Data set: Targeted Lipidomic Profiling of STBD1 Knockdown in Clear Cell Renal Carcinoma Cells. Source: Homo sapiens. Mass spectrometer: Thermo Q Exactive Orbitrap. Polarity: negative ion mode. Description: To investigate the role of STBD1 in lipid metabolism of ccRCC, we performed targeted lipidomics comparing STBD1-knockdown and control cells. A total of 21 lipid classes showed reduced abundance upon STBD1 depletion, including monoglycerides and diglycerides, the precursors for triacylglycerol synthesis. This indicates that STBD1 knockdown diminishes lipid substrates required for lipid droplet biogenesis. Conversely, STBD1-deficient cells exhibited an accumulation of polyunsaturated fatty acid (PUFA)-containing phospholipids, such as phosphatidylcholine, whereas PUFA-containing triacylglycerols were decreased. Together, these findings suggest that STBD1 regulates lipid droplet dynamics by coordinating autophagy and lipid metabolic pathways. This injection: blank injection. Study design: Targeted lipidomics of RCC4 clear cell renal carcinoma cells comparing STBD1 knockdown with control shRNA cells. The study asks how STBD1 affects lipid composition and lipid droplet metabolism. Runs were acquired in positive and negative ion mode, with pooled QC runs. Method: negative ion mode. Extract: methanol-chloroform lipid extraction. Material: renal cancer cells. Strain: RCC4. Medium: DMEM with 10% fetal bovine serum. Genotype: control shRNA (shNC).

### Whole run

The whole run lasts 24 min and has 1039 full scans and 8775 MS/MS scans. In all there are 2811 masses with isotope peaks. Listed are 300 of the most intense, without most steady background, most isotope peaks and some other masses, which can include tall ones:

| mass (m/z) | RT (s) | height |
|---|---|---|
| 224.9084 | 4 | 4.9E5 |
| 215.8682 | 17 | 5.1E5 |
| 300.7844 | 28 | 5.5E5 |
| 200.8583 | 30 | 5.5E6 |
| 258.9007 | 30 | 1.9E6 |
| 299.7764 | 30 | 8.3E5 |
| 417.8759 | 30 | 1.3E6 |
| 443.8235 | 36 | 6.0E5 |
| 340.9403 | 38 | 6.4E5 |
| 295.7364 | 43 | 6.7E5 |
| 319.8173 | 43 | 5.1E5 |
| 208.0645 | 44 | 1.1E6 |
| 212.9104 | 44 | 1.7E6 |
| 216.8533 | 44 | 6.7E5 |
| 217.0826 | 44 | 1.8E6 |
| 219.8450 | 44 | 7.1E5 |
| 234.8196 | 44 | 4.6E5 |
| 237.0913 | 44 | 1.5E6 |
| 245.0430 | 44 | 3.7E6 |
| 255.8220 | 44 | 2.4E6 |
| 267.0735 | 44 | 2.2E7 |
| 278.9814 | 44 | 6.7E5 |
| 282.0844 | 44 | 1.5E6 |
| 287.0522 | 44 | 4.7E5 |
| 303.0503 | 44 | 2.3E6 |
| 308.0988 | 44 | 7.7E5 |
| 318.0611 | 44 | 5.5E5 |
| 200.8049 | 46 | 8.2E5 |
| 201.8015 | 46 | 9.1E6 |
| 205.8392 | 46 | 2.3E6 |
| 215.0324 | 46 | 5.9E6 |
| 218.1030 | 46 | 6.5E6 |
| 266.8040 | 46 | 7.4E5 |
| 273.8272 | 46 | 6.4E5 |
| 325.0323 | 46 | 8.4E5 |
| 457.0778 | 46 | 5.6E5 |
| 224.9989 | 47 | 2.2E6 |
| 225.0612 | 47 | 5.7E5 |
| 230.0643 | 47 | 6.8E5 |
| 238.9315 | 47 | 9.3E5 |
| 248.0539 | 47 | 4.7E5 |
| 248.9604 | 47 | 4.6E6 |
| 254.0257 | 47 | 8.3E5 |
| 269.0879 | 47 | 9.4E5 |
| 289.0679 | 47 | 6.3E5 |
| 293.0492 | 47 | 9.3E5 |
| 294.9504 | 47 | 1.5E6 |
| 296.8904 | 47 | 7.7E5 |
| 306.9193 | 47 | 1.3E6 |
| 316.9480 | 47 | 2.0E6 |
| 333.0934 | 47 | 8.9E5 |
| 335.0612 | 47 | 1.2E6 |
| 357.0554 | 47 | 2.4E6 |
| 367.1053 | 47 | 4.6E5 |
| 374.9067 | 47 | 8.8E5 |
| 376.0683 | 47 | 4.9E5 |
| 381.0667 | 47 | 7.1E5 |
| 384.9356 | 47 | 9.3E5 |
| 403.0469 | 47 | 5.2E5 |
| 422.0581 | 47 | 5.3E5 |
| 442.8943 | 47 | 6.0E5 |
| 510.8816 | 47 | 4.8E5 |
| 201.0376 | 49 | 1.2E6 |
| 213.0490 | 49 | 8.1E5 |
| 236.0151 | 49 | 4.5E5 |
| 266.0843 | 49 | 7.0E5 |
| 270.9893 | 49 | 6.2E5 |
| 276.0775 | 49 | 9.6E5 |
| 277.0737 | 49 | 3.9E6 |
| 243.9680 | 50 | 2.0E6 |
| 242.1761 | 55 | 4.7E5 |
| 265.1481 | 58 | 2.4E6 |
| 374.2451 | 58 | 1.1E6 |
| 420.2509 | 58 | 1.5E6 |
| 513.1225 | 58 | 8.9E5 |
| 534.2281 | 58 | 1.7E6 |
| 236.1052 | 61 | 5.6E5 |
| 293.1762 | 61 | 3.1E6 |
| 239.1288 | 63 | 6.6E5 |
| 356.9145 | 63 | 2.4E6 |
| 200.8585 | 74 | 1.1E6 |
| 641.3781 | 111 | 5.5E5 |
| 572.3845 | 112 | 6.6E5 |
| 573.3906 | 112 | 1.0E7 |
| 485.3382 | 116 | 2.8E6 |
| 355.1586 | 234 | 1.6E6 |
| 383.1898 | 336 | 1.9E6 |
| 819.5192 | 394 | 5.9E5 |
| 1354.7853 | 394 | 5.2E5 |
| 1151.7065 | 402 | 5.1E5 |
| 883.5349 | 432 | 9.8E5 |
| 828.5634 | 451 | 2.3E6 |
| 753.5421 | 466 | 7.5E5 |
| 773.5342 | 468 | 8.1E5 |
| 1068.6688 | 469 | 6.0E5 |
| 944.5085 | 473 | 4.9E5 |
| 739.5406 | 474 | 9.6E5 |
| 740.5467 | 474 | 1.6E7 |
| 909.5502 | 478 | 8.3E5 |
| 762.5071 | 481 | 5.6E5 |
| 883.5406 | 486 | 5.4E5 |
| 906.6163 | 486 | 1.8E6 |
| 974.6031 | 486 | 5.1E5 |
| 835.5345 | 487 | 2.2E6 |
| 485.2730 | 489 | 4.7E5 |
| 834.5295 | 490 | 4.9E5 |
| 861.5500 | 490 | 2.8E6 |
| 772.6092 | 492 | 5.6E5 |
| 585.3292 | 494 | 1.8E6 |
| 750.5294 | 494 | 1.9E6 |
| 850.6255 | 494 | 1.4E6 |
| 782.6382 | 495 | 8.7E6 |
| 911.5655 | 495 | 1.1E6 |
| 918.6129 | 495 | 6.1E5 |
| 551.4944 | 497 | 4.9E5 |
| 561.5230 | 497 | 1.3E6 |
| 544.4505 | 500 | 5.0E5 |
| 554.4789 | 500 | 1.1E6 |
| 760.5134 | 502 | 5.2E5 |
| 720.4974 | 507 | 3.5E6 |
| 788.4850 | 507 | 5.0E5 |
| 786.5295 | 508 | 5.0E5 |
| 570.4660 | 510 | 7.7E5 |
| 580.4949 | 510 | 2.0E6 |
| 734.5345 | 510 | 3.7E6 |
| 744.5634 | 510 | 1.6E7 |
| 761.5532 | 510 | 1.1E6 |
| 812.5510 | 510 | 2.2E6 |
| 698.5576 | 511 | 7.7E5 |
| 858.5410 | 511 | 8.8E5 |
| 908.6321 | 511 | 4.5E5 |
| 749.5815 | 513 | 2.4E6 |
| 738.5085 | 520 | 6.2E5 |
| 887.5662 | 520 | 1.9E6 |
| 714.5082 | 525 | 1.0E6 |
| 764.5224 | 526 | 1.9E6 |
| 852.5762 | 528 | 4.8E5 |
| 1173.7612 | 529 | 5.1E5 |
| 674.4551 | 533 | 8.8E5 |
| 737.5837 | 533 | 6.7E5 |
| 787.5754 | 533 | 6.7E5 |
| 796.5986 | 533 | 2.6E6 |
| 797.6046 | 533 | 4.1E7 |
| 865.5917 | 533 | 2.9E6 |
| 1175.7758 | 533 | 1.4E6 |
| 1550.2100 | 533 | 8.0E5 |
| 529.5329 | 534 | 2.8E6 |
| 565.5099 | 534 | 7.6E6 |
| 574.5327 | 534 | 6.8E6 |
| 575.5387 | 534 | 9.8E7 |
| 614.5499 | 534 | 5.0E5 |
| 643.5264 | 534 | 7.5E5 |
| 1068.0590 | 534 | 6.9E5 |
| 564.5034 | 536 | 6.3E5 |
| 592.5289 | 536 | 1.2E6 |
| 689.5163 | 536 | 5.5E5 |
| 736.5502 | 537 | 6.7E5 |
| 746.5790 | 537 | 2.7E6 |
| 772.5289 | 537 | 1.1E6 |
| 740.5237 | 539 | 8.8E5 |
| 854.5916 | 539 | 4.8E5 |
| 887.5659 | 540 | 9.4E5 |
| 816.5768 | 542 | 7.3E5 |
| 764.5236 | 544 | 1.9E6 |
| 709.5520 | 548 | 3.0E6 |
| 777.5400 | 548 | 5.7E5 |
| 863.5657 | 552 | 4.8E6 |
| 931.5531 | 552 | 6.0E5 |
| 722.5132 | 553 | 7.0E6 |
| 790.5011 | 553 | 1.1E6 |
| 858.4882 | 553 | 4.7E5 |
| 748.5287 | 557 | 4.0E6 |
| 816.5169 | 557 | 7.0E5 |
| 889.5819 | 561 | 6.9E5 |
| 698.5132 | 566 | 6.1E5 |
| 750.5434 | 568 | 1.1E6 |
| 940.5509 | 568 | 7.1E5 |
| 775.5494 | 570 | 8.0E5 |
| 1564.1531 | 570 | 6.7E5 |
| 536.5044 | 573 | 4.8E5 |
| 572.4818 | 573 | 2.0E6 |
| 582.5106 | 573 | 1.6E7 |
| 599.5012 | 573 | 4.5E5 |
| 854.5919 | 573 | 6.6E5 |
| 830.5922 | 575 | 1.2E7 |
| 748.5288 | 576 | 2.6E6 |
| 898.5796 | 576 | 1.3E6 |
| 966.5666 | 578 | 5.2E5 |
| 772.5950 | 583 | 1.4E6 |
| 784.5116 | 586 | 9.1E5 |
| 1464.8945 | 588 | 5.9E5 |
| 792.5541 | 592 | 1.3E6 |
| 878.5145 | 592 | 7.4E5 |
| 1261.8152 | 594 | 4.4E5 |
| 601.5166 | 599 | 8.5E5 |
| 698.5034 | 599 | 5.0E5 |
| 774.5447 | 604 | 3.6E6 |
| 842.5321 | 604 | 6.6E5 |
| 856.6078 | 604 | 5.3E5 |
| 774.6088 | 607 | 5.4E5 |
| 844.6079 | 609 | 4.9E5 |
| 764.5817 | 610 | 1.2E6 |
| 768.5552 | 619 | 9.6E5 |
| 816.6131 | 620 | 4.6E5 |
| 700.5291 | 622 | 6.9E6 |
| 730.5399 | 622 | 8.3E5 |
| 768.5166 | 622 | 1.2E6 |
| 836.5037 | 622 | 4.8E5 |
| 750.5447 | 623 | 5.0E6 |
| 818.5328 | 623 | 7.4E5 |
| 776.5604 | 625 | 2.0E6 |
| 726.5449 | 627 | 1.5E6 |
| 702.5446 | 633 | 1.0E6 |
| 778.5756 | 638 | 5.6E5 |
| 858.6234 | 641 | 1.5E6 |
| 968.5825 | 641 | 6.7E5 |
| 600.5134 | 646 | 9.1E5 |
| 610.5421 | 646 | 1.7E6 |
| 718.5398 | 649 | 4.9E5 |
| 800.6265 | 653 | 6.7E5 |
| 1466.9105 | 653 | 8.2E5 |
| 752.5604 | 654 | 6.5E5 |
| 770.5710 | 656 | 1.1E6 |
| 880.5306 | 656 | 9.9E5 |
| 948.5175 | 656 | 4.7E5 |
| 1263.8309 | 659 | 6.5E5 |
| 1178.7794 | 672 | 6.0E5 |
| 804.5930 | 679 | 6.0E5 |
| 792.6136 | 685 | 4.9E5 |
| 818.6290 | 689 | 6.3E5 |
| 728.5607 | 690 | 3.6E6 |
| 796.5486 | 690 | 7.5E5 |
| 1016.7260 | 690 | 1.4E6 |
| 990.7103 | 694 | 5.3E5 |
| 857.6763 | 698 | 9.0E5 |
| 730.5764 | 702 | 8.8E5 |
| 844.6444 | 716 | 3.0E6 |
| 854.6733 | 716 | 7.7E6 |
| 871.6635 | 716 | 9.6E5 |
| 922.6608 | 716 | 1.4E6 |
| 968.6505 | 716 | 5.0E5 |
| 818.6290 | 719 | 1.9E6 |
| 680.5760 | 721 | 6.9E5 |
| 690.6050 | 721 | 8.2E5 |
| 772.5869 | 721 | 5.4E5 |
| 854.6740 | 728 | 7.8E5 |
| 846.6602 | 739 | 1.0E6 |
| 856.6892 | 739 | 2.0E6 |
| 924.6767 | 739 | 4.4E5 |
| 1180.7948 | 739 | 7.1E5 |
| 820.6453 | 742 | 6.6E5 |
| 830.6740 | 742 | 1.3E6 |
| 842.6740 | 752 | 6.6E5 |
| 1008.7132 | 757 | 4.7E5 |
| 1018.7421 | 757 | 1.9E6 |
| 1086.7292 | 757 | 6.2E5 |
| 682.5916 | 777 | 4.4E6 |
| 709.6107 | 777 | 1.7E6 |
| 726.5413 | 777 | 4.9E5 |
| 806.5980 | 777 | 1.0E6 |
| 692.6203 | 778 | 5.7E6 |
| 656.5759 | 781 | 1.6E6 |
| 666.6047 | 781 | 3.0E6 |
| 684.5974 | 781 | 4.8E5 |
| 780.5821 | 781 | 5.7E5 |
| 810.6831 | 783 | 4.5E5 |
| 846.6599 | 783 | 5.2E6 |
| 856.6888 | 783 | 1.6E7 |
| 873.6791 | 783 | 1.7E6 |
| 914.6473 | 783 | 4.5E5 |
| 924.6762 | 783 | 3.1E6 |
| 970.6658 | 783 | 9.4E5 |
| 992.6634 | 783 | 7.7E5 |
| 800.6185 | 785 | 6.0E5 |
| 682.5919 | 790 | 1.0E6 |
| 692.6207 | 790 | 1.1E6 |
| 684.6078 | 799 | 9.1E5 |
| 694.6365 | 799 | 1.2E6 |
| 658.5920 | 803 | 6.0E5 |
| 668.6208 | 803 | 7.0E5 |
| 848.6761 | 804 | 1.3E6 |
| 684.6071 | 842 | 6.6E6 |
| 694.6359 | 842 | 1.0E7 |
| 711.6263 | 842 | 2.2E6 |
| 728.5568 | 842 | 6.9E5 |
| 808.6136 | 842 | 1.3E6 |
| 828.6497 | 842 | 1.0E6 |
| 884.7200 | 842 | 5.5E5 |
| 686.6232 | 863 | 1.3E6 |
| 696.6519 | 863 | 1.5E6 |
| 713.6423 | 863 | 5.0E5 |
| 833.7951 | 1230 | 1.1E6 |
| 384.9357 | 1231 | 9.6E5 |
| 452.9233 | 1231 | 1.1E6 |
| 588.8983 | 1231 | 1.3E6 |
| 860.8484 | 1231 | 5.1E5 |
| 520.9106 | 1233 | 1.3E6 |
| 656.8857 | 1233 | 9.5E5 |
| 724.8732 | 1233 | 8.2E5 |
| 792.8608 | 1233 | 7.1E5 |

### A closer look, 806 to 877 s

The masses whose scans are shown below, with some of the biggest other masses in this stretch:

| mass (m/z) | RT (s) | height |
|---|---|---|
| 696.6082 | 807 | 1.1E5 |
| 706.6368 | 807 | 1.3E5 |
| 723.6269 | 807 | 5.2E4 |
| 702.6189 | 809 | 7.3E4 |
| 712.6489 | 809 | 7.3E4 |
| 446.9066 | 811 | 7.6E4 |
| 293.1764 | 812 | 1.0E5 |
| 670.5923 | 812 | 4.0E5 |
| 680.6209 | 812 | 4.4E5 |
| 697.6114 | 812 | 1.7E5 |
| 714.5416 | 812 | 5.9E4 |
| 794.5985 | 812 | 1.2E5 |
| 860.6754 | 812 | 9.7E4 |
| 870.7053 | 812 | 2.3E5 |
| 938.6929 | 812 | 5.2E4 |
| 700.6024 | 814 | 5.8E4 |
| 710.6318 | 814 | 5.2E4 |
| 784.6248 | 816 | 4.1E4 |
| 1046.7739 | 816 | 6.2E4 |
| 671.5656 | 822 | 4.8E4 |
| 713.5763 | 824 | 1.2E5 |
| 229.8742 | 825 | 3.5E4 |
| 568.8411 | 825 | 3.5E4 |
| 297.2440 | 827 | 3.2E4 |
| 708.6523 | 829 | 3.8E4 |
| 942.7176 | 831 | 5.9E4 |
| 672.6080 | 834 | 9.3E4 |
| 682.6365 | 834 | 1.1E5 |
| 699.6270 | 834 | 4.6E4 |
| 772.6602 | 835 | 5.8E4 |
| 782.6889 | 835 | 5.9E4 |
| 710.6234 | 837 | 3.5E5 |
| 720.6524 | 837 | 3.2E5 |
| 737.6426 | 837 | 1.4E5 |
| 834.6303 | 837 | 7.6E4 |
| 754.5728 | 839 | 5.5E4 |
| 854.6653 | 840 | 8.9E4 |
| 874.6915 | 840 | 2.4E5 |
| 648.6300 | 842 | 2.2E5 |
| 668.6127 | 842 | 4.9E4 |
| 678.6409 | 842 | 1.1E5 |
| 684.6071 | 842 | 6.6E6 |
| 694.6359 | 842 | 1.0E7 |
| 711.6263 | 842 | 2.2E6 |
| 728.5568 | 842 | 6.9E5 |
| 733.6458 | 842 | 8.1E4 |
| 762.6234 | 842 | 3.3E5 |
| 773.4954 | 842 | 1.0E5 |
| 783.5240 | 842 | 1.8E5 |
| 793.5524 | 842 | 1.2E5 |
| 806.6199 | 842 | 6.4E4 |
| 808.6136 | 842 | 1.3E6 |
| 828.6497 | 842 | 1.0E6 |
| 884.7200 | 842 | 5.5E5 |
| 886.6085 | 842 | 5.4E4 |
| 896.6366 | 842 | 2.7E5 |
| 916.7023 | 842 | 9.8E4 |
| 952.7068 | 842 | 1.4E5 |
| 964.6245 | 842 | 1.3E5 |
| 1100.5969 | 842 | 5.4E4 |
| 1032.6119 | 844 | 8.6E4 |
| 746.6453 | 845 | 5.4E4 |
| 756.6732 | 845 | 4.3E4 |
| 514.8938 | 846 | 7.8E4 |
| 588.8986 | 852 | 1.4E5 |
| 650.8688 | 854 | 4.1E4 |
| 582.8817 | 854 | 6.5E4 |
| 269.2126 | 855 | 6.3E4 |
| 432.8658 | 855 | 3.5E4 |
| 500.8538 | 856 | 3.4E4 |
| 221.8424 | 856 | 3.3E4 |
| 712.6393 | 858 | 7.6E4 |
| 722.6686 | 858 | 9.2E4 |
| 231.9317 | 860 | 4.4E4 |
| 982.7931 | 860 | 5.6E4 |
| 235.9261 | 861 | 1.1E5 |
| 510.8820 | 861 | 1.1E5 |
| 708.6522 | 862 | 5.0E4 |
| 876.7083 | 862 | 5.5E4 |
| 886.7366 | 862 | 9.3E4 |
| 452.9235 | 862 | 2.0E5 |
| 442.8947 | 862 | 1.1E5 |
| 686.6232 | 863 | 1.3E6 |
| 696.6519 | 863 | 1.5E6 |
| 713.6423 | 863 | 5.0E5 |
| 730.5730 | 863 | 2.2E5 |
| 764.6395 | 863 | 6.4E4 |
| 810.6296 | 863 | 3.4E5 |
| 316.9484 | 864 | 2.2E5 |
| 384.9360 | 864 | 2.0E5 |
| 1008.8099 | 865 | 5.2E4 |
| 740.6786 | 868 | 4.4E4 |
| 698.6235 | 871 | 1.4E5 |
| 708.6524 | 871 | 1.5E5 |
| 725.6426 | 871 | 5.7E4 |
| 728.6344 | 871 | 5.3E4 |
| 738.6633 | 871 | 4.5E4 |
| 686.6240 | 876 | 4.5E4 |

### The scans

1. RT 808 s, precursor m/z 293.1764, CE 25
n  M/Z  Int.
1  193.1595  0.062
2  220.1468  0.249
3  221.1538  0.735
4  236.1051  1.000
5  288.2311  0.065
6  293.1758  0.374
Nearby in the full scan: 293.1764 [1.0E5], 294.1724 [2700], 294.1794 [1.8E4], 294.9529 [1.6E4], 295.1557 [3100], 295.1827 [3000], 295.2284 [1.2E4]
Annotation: Peaks explained: 221.1538 C14H21O2-, 193.1595 C13H21O-. C17H25O4-; most likely C17H26O4 as [M-H]-. No structure assigned.
Candidates for C17H26O4 [M-H]-, with the chance of each: 0.37 CC(C)(C)C1=CC(O)(CCC(=O)O)C=C(C(C)(C)C)C1=O; 0.04 CCOC(=O)C1=CC(O)(C(C)(C)C)C(=O)C(C(C)(C)C)=C1; 0.04 (3,5-ditert-butyl-4-hydroxyphenyl) 3-hydroxypropanoate, CC(C)(C)c1cc(OC(=O)CCO)cc(C(C)(C)C)c1O; 0.55 not listed

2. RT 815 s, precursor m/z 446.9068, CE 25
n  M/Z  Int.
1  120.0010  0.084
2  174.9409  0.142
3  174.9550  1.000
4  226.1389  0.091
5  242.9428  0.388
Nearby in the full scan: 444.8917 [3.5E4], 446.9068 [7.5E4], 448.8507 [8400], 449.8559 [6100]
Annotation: Likely inorganic or metal-containing ion.

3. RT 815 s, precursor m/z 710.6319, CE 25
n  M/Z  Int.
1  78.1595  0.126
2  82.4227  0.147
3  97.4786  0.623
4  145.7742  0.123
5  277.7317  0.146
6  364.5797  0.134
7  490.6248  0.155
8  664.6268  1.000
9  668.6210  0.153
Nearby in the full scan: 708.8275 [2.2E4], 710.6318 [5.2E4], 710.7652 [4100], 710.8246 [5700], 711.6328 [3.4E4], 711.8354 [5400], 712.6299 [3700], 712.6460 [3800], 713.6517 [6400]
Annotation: Best ion formula, uncertain: C43H84NO6-. This scan alone may not settle the call.

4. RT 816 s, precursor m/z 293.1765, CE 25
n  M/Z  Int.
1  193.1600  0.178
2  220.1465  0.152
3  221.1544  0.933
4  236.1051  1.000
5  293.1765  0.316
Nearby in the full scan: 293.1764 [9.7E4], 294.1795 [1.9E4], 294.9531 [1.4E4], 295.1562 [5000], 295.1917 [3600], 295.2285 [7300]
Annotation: Peaks explained: 221.1544 C14H21O2-, 193.1600 C13H21O-. C17H25O4-; most likely C17H26O4 as [M-H]-. No structure assigned.
Candidates for C17H26O4 [M-H]-, with the chance of each: 0.37 CC(C)(C)C1=CC(O)(CCC(=O)O)C=C(C(C)(C)C)C1=O; 0.04 CCOC(=O)C1=CC(O)(C(C)(C)C)C(=O)C(C(C)(C)C)=C1; 0.04 (3,5-ditert-butyl-4-hydroxyphenyl) 3-hydroxypropanoate, CC(C)(C)c1cc(OC(=O)CCO)cc(C(C)(C)C)c1O; 0.55 not listed

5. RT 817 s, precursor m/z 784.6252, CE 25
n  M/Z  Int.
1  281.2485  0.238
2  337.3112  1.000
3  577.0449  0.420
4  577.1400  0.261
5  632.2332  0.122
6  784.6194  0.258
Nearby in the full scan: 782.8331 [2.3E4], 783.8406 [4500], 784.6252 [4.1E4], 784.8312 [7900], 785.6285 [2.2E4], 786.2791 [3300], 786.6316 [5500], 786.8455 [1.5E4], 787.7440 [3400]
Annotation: C45H87NO7P-; most likely C45H88NO7P as [M-H]-. No structure assigned. Likely class: Glycerophospholipids. This scan alone may not settle the call.

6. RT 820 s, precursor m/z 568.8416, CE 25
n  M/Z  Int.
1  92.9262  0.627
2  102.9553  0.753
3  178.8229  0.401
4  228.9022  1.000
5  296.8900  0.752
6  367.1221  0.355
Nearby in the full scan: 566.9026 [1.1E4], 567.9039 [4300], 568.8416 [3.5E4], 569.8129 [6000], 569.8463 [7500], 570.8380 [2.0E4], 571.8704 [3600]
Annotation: Likely inorganic or metal-containing ion.

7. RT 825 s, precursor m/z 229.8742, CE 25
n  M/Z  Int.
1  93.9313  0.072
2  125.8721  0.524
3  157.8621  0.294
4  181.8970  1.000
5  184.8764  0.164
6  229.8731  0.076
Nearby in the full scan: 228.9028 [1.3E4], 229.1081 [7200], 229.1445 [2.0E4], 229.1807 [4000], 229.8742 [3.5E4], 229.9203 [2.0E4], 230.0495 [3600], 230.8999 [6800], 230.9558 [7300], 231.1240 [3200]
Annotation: Likely inorganic or metal-containing ion.

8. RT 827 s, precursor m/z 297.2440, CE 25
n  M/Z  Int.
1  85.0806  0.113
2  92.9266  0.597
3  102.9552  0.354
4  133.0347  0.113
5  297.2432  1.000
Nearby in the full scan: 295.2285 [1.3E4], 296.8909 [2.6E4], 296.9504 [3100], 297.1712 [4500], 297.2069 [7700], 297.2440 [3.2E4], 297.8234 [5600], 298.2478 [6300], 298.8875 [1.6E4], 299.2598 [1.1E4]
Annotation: Best ion formula, uncertain: C18H33O3-. The spectrum may be mixed.

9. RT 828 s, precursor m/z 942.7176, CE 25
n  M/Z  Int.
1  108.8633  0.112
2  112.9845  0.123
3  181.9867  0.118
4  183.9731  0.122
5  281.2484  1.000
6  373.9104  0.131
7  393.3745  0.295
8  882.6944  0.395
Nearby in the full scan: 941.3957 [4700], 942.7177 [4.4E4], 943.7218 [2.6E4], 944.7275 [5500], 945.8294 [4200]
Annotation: Fragment formulas: 882.6944 C51H97NO8P-, 393.3745 C26H49O2-, 281.2484 C18H33O2-, 181.9867 C3H5NO6P-. Level 3: PC 18:1_26:1 | C52H100NO8P | [M+HCOO]-. Chain lengths come from the fragments; sn-positions and double-bond positions are open.

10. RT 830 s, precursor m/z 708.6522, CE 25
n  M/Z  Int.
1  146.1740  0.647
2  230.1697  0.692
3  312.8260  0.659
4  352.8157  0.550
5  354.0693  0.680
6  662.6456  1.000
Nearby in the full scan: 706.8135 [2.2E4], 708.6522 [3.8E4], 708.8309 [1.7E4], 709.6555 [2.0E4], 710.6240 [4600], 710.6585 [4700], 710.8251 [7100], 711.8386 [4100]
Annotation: Best ion formula, uncertain: C44H86NO5-.

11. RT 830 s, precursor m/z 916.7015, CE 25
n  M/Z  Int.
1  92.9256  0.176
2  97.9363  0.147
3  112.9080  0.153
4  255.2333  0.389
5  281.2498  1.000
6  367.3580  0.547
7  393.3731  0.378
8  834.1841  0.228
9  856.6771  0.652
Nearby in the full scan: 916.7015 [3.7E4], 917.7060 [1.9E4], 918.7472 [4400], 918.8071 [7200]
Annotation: Assigned ions: 393.3731 C26H49O2-, 367.3580 C24H47O2-, 255.2333 C16H31O2-. [M+HCOO]- of PC 42:1, C50H98NO8P (rule-based lipid annotation).

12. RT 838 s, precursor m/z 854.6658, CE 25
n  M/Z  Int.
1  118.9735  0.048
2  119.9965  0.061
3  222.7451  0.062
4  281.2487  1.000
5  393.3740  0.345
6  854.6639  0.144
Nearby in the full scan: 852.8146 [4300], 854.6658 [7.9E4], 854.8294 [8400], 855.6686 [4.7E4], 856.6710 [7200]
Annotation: Best ion formula, uncertain: C49H93NO8P-. This scan alone may not settle the call.

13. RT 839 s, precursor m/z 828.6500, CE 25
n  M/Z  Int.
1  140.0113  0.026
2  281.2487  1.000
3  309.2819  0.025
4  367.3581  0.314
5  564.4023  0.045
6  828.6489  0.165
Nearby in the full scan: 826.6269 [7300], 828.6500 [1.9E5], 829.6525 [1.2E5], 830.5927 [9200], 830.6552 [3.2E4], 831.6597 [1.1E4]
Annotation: Assigned ions: 564.4023 C29H59NO7P-, 367.3581 C24H47O2-, 281.2487 C18H33O2-. PE 18:1_24:0, C47H92NO8P, [M-H]-; phosphatidylethanolamine by its class-specific fragments.

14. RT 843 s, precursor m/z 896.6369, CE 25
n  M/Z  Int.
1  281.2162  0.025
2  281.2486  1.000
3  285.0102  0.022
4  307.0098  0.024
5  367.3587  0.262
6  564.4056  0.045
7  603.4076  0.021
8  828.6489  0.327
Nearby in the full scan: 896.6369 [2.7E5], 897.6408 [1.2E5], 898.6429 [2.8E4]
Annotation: Elutes with scan 13, and together they fit one molecule, C47H92NO8P, as [M-H]- there and [M-H+HCOONa]- here. Likely the lipid PE 42:1 (C47H92NO8P, [M-H+HCOONa]-). Another ion of the same compound would help confirm this.

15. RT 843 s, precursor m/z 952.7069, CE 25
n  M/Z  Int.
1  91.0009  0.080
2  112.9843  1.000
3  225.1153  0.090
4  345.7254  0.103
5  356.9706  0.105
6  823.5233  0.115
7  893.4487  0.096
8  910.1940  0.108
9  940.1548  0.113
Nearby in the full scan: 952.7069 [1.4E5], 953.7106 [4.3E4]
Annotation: The ion is C52H99NNaO12-. Another ion of the same compound would help confirm this.

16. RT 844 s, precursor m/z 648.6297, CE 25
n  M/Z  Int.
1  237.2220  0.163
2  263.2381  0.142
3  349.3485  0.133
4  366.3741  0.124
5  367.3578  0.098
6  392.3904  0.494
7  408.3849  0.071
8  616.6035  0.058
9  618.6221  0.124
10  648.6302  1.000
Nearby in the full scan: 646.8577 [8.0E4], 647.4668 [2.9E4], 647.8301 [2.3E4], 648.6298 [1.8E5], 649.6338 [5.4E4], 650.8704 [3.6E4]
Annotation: Fragments: 392.3904 C26H50NO-, 349.3485 C24H45O-, 263.2381 C18H31O-, 237.2220 C16H29O-. Tentative: Cer 42:1;O2 (C42H83NO3, [M-H]-). Only the total of carbons and double bonds is known. Belongs to ceramide.

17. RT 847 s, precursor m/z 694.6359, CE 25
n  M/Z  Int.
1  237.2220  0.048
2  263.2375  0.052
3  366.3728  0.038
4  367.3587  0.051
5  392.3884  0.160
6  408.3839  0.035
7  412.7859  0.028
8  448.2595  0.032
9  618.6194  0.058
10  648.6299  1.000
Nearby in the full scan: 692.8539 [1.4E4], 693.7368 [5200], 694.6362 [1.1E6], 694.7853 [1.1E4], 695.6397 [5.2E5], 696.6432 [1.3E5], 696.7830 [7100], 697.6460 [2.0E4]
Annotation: Comes out with scan 16, and the two masses fit one molecule, C42H83NO3, as [M-H]- there and [M+HCOO]- here. So this ion is probably C43H84NO5-.

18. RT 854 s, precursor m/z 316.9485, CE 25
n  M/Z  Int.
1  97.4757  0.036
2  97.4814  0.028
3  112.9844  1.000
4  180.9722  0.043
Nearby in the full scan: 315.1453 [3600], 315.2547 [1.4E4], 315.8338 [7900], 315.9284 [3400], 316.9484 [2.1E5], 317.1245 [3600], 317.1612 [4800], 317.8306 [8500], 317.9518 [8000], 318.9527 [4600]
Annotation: Likely inorganic or metal-containing ion. This scan alone may not settle the call.

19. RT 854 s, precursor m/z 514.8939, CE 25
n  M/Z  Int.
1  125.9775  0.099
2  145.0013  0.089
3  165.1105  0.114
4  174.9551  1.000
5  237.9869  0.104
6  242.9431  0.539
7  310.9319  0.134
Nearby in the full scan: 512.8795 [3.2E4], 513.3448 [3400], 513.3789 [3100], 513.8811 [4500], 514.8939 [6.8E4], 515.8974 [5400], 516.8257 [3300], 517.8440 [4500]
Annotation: Likely inorganic or metal-containing ion.

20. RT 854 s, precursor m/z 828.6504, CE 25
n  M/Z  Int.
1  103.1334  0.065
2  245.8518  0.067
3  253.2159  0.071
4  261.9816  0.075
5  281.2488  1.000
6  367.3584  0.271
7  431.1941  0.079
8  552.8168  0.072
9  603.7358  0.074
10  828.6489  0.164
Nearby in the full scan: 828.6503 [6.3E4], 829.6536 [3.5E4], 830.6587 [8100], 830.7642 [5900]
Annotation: Fragment formulas: 367.3584 C24H47O2-, 281.2488 C18H33O2-. C47H91NO8P-; most likely C47H92NO8P as [M-H]-. No structure assigned. Likely class: Glycerophospholipids.

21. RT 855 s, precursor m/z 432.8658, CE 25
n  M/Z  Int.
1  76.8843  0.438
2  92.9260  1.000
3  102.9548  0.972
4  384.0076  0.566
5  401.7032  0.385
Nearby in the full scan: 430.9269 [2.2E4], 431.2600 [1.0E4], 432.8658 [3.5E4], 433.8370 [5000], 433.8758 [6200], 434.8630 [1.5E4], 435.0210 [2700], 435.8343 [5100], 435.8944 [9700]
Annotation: Likely inorganic or metal-containing ion.

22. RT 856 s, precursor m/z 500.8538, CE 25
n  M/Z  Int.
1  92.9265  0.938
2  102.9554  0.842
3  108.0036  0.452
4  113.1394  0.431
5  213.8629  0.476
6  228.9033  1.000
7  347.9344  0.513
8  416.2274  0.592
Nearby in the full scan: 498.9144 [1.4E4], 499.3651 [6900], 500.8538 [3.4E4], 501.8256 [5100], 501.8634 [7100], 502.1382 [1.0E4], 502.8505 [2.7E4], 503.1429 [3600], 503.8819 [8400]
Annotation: Likely inorganic or metal-containing ion.

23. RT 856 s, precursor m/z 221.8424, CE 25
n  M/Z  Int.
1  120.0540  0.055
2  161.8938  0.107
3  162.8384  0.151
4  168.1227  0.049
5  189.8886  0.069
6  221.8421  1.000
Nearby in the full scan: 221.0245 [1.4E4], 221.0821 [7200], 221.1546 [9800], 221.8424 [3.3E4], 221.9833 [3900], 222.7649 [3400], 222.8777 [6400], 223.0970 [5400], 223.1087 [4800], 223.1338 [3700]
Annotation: Likely inorganic or metal-containing ion.

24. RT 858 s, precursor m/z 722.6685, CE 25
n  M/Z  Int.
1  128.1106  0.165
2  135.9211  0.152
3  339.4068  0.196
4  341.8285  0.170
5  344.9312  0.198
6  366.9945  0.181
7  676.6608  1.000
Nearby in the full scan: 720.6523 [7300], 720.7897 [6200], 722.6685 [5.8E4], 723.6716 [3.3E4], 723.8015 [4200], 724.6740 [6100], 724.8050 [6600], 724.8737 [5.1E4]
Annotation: Best ion formula, uncertain: C45H88NO5-. This scan alone may not settle the call. Some main peaks are unassigned, so the spectrum may be mixed.

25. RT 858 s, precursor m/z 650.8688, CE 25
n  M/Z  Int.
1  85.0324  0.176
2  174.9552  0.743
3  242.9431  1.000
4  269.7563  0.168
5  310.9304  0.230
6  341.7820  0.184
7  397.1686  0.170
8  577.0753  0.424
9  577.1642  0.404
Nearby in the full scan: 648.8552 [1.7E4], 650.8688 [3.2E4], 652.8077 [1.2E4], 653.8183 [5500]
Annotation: Likely inorganic or metal-containing ion.

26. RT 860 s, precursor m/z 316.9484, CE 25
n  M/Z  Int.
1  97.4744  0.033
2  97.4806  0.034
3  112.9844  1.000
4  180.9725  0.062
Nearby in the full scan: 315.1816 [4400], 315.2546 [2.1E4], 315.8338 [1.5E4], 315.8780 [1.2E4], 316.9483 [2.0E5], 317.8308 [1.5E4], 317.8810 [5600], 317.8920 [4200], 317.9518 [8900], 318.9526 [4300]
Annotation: Likely inorganic or metal-containing ion. This scan alone may not settle the call.

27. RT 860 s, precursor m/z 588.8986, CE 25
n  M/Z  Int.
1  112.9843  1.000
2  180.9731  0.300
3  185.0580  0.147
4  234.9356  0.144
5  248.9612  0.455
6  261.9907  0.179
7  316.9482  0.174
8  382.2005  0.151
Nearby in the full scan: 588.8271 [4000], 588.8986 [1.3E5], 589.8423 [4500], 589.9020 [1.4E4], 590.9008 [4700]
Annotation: Likely inorganic or metal-containing ion.

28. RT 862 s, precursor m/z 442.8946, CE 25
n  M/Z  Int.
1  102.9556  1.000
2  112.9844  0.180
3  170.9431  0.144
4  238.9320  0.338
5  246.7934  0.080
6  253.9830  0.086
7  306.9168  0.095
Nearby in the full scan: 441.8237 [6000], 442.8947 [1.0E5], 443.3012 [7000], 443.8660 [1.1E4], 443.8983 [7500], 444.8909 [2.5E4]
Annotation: Likely inorganic or metal-containing ion.

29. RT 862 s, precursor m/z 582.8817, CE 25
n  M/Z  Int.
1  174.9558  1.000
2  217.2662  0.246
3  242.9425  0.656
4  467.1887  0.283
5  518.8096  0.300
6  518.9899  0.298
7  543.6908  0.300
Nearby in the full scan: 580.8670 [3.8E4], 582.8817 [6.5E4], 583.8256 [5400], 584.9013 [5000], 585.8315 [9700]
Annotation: Likely inorganic or metal-containing ion.

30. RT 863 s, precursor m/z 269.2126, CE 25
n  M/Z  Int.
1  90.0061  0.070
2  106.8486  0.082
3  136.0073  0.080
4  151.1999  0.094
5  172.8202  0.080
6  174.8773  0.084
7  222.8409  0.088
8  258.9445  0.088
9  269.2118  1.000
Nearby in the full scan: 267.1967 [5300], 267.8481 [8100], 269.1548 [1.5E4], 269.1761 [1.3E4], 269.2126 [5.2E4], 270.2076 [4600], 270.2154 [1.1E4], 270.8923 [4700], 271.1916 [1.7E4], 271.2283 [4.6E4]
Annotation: Best ion formula, uncertain: C16H29O3-. This scan alone may not settle the call.

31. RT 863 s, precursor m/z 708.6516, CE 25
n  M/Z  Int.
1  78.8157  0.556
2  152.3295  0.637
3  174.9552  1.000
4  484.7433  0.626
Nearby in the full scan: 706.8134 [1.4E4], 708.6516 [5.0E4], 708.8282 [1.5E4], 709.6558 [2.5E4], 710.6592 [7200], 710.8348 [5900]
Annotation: The ion is C44H86NO5-. This scan alone may not settle the call. Some main peaks are unassigned, so the spectrum may be mixed.

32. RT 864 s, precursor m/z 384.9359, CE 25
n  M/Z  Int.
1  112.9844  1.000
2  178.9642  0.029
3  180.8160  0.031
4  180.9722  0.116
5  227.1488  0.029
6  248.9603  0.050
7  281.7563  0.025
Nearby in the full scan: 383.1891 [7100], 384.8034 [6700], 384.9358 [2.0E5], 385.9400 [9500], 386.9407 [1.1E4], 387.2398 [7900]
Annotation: Probably not a sample metabolite as such: salt cluster ion, C6O6F9Na2-.

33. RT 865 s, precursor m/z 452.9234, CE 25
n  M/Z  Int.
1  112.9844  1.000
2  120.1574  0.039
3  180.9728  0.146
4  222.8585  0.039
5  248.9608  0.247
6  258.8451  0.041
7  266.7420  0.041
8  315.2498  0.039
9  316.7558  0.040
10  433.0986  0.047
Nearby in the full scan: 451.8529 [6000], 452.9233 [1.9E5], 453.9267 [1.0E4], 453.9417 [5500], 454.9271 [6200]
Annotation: Likely inorganic or metal-containing ion.

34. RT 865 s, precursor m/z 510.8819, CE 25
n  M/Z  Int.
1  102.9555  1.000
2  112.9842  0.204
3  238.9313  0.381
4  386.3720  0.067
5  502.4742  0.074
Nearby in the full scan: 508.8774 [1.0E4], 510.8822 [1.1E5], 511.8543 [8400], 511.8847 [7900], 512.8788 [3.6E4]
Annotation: Likely inorganic or metal-containing ion. This scan alone may not settle the call.

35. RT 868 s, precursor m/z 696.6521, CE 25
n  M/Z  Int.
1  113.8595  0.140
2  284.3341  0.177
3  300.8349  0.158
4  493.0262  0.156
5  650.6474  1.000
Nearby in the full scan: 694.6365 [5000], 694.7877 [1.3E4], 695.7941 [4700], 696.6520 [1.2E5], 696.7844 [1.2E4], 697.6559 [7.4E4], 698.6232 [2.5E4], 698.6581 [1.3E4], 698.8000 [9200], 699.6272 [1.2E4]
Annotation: The ion is C43H86NO5-. Likely class: Sphingolipids.

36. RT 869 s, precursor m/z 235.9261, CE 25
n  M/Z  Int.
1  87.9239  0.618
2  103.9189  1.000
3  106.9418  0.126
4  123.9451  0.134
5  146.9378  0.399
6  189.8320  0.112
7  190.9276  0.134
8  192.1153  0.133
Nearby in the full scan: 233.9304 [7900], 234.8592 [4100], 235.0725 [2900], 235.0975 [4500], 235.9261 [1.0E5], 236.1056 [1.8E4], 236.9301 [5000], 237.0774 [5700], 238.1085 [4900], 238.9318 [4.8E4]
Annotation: Likely inorganic or metal-containing ion.

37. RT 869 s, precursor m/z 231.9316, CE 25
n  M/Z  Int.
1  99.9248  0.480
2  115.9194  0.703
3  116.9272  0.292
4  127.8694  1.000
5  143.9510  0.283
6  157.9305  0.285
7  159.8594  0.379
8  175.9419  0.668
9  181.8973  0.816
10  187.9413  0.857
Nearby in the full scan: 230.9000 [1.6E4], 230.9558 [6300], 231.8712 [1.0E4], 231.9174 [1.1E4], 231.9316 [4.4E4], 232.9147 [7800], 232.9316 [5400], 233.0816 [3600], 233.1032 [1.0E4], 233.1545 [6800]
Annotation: Likely inorganic or metal-containing ion.

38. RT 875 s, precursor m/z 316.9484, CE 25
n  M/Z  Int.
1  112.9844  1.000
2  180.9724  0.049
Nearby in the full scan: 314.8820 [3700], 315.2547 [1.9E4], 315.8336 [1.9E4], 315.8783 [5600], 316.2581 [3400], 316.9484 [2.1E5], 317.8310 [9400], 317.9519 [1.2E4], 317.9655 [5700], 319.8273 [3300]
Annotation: Likely inorganic or metal-containing ion.

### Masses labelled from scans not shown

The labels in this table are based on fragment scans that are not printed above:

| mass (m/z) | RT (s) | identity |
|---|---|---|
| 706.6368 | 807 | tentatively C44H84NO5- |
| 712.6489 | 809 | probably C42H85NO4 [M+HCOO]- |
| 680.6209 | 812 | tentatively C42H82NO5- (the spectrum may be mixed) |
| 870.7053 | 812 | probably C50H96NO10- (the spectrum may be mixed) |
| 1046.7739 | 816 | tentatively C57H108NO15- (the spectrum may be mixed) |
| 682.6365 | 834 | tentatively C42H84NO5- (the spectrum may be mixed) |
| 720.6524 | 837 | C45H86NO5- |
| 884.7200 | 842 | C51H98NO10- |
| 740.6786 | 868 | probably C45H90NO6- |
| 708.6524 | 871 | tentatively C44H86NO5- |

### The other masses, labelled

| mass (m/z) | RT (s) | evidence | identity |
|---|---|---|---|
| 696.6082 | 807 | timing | probably [M+Cl]- of the molecule that gives 706.6368 (tentatively C43H83NO3) |
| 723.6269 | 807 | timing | probably [M+NO3]- of the molecule that gives 706.6368 (tentatively C43H83NO3) |
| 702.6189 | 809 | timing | probably [M+Cl]- of the molecule that gives 712.6489 (C42H85NO4) |
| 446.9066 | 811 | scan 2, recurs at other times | probably an inorganic or metal-containing ion (perhaps background, or a peak's tail) |
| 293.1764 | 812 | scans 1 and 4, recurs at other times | probably C17H26O4 [M-H]- (perhaps background, or a peak's tail) |
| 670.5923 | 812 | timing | probably [M+Cl]- of the molecule that gives 680.6209 (tentatively C41H81NO3) |
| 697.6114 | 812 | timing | probably [M+NO3]- of the molecule that gives 680.6209 (tentatively C41H81NO3) |
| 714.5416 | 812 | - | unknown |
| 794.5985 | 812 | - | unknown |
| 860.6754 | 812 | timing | probably [M+Cl]- of the molecule that gives 870.7053 (C49H95NO8) |
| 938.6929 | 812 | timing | probably [M+HCOO+HCOONa]- of the molecule that gives 870.7053 (C49H95NO8) |
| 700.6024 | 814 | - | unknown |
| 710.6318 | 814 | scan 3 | tentatively C43H84NO6- |
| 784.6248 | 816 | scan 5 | probably C45H88NO7P [M-H]- |
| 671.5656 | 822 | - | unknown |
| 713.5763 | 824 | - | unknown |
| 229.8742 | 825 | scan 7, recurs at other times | probably an inorganic or metal-containing ion (perhaps background, or a peak's tail) |
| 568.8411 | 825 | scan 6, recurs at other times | probably an inorganic or metal-containing ion (perhaps background, or a peak's tail) |
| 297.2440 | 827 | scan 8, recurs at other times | tentatively C18H33O3- (the spectrum may be mixed) (perhaps background, or a peak's tail) |
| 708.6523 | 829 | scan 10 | tentatively C44H86NO5- |
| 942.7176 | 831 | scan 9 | PC 18:1_26:1, C52H100NO8P [M+HCOO]- |
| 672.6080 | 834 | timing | probably [M+Cl]- of the molecule that gives 682.6365 (tentatively C41H83NO3) |
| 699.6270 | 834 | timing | probably [M+NO3]- of the molecule that gives 682.6365 (tentatively C41H83NO3) |
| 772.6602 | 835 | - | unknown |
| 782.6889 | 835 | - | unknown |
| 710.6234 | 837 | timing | probably [M+Cl]- of the molecule that gives 720.6524 (C44H85NO3) |
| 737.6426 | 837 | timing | probably [M+NO3]- of the molecule that gives 720.6524 (C44H85NO3) |
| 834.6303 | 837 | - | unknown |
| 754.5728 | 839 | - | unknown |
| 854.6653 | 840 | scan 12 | tentatively C49H93NO8P- |
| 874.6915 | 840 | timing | probably [M+Cl]- of the molecule that gives 884.7200 (C50H97NO8) |
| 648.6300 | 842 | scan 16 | tentatively Cer 42:1;O2 or an isomer, C42H83NO3 [M-H]- |
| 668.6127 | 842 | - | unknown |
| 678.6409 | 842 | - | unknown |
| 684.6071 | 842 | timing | probably [M+Cl]- of the molecule that gives 648.6300 (tentatively Cer 42:1;O2 or an isomer) |
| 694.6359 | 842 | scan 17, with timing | probably [M+HCOO]- of the molecule that gives 648.6300 (tentatively Cer 42:1;O2 or an isomer) |
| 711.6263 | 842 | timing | probably [M+NO3]- of the molecule that gives 648.6300 (tentatively Cer 42:1;O2 or an isomer) |
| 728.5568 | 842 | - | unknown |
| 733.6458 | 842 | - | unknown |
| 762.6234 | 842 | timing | probably [M+CF3COO]- of the molecule that gives 648.6300 (tentatively Cer 42:1;O2 or an isomer) |
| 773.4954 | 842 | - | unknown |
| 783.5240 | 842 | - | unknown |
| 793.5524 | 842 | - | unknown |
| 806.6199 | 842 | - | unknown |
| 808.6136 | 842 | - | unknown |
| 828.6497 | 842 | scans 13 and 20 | PE 18:1_24:0, C47H92NO8P [M-H]- |
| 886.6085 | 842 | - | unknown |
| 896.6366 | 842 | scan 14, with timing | probably [M-H+HCOONa]- of the molecule that gives 828.6497 (PE 18:1_24:0) |
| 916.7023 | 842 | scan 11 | PC 42:1, C50H98NO8P [M+HCOO]- |
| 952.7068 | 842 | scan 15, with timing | probably [M+HCOO+HCOONa]- of the molecule that gives 884.7200 (C50H97NO8) |
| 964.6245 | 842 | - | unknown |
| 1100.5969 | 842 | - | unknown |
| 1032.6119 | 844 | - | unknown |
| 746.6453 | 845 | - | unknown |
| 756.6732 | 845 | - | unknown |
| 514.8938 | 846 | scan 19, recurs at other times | probably an inorganic or metal-containing ion (perhaps background, or a peak's tail) |
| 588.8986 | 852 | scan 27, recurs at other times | probably an inorganic or metal-containing ion (perhaps background, or a peak's tail) |
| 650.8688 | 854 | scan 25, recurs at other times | probably an inorganic or metal-containing ion (perhaps background, or a peak's tail) |
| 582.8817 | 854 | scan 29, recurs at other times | probably an inorganic or metal-containing ion (perhaps background, or a peak's tail) |
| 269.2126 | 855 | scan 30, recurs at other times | tentatively C16H29O3- (perhaps background, or a peak's tail) |
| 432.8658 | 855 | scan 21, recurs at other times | probably an inorganic or metal-containing ion (perhaps background, or a peak's tail) |
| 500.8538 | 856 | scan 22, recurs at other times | probably an inorganic or metal-containing ion (perhaps background, or a peak's tail) |
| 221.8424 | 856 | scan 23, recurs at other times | probably an inorganic or metal-containing ion (perhaps background, or a peak's tail) |
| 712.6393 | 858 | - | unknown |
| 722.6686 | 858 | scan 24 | tentatively C45H88NO5- (the spectrum may be mixed) |
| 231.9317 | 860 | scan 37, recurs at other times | probably an inorganic or metal-containing ion (perhaps background, or a peak's tail) |
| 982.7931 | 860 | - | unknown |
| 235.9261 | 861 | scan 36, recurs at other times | probably an inorganic or metal-containing ion (perhaps background, or a peak's tail) |
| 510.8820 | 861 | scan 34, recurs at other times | probably an inorganic or metal-containing ion (perhaps background, or a peak's tail) |
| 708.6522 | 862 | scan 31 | probably C44H86NO5- (the spectrum may be mixed) |
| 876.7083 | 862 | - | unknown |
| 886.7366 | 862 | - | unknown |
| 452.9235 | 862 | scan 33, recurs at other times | probably an inorganic or metal-containing ion (perhaps background, or a peak's tail) |
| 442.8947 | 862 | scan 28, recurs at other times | probably an inorganic or metal-containing ion (perhaps background, or a peak's tail) |
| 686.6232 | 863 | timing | probably [M+Cl]- of the molecule that gives 696.6519 (C42H85NO3) |
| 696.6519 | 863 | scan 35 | C43H86NO5-, which with 686.6232, 713.6423 and 764.6395 fits [M+HCOO]- of C42H85NO3 |
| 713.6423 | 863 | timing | probably [M+NO3]- of the molecule that gives 696.6519 (C42H85NO3) |
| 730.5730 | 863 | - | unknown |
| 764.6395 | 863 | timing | probably [M+HCOO+HCOONa]- of the molecule that gives 696.6519 (C42H85NO3) |
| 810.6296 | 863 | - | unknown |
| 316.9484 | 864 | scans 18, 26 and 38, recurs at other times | probably an inorganic or metal-containing ion (perhaps background, or a peak's tail) |
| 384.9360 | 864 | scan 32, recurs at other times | probably a salt cluster ion (perhaps background, or a peak's tail) |
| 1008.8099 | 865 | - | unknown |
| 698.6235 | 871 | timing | probably [M+Cl]- of the molecule that gives 708.6524 (tentatively C43H85NO3) |
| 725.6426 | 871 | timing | probably [M+NO3]- of the molecule that gives 708.6524 (tentatively C43H85NO3) |
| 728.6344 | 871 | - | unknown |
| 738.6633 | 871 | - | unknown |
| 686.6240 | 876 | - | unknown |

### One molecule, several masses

- At 807 s, 3 masses probably come from one molecule, C43H83NO3: 706.6368 [M+HCOO]-, 696.6082 [M+Cl]- and 723.6269 [M+NO3]-.
- At 809 s, 2 masses probably come from one molecule, C42H85NO4: 712.6489 [M+HCOO]- and 702.6189 [M+Cl]-.
- At 812 s, 3 masses probably come from one molecule, C41H81NO3: 680.6209 [M+HCOO]-, 670.5923 [M+Cl]- and 697.6114 [M+NO3]-.
- At 812 s, 3 masses probably come from one molecule, C49H95NO8: 870.7053 [M+HCOO]-, 860.6754 [M+Cl]- and 938.6929 [M+HCOO+HCOONa]-.
- At 834 s, 3 masses probably come from one molecule, C41H83NO3: 682.6365 [M+HCOO]-, 672.6080 [M+Cl]- and 699.6270 [M+NO3]-.
- At 837 s, 3 masses probably come from one molecule, C44H85NO3: 720.6524 [M+HCOO]-, 710.6234 [M+Cl]- and 737.6426 [M+NO3]-.
- At 842 s, 2 masses probably come from one molecule, PE 18:1_24:0 (C47H92NO8P): 828.6497 [M-H]- and 896.6366 [M-H+HCOONa]-.
- At 842 s, 5 masses probably come from one molecule, tentatively Cer 42:1;O2 or an isomer (C42H83NO3): 648.6300 [M-H]-, 694.6359 [M+HCOO]-, 684.6071 [M+Cl]-, 711.6263 [M+NO3]- and 762.6234 [M+CF3COO]-.
- At 842 s, 3 masses probably come from one molecule, C50H97NO8: 884.7200 [M+HCOO]-, 874.6915 [M+Cl]- and 952.7068 [M+HCOO+HCOONa]-.
- At 863 s, 4 masses probably come from one molecule, C42H85NO3: 696.6519 [M+HCOO]-, 686.6232 [M+Cl]-, 713.6423 [M+NO3]- and 764.6395 [M+HCOO+HCOONa]-.
- At 871 s, 3 masses probably come from one molecule, C43H85NO3: 708.6524 [M+HCOO]-, 698.6235 [M+Cl]- and 725.6426 [M+NO3]-.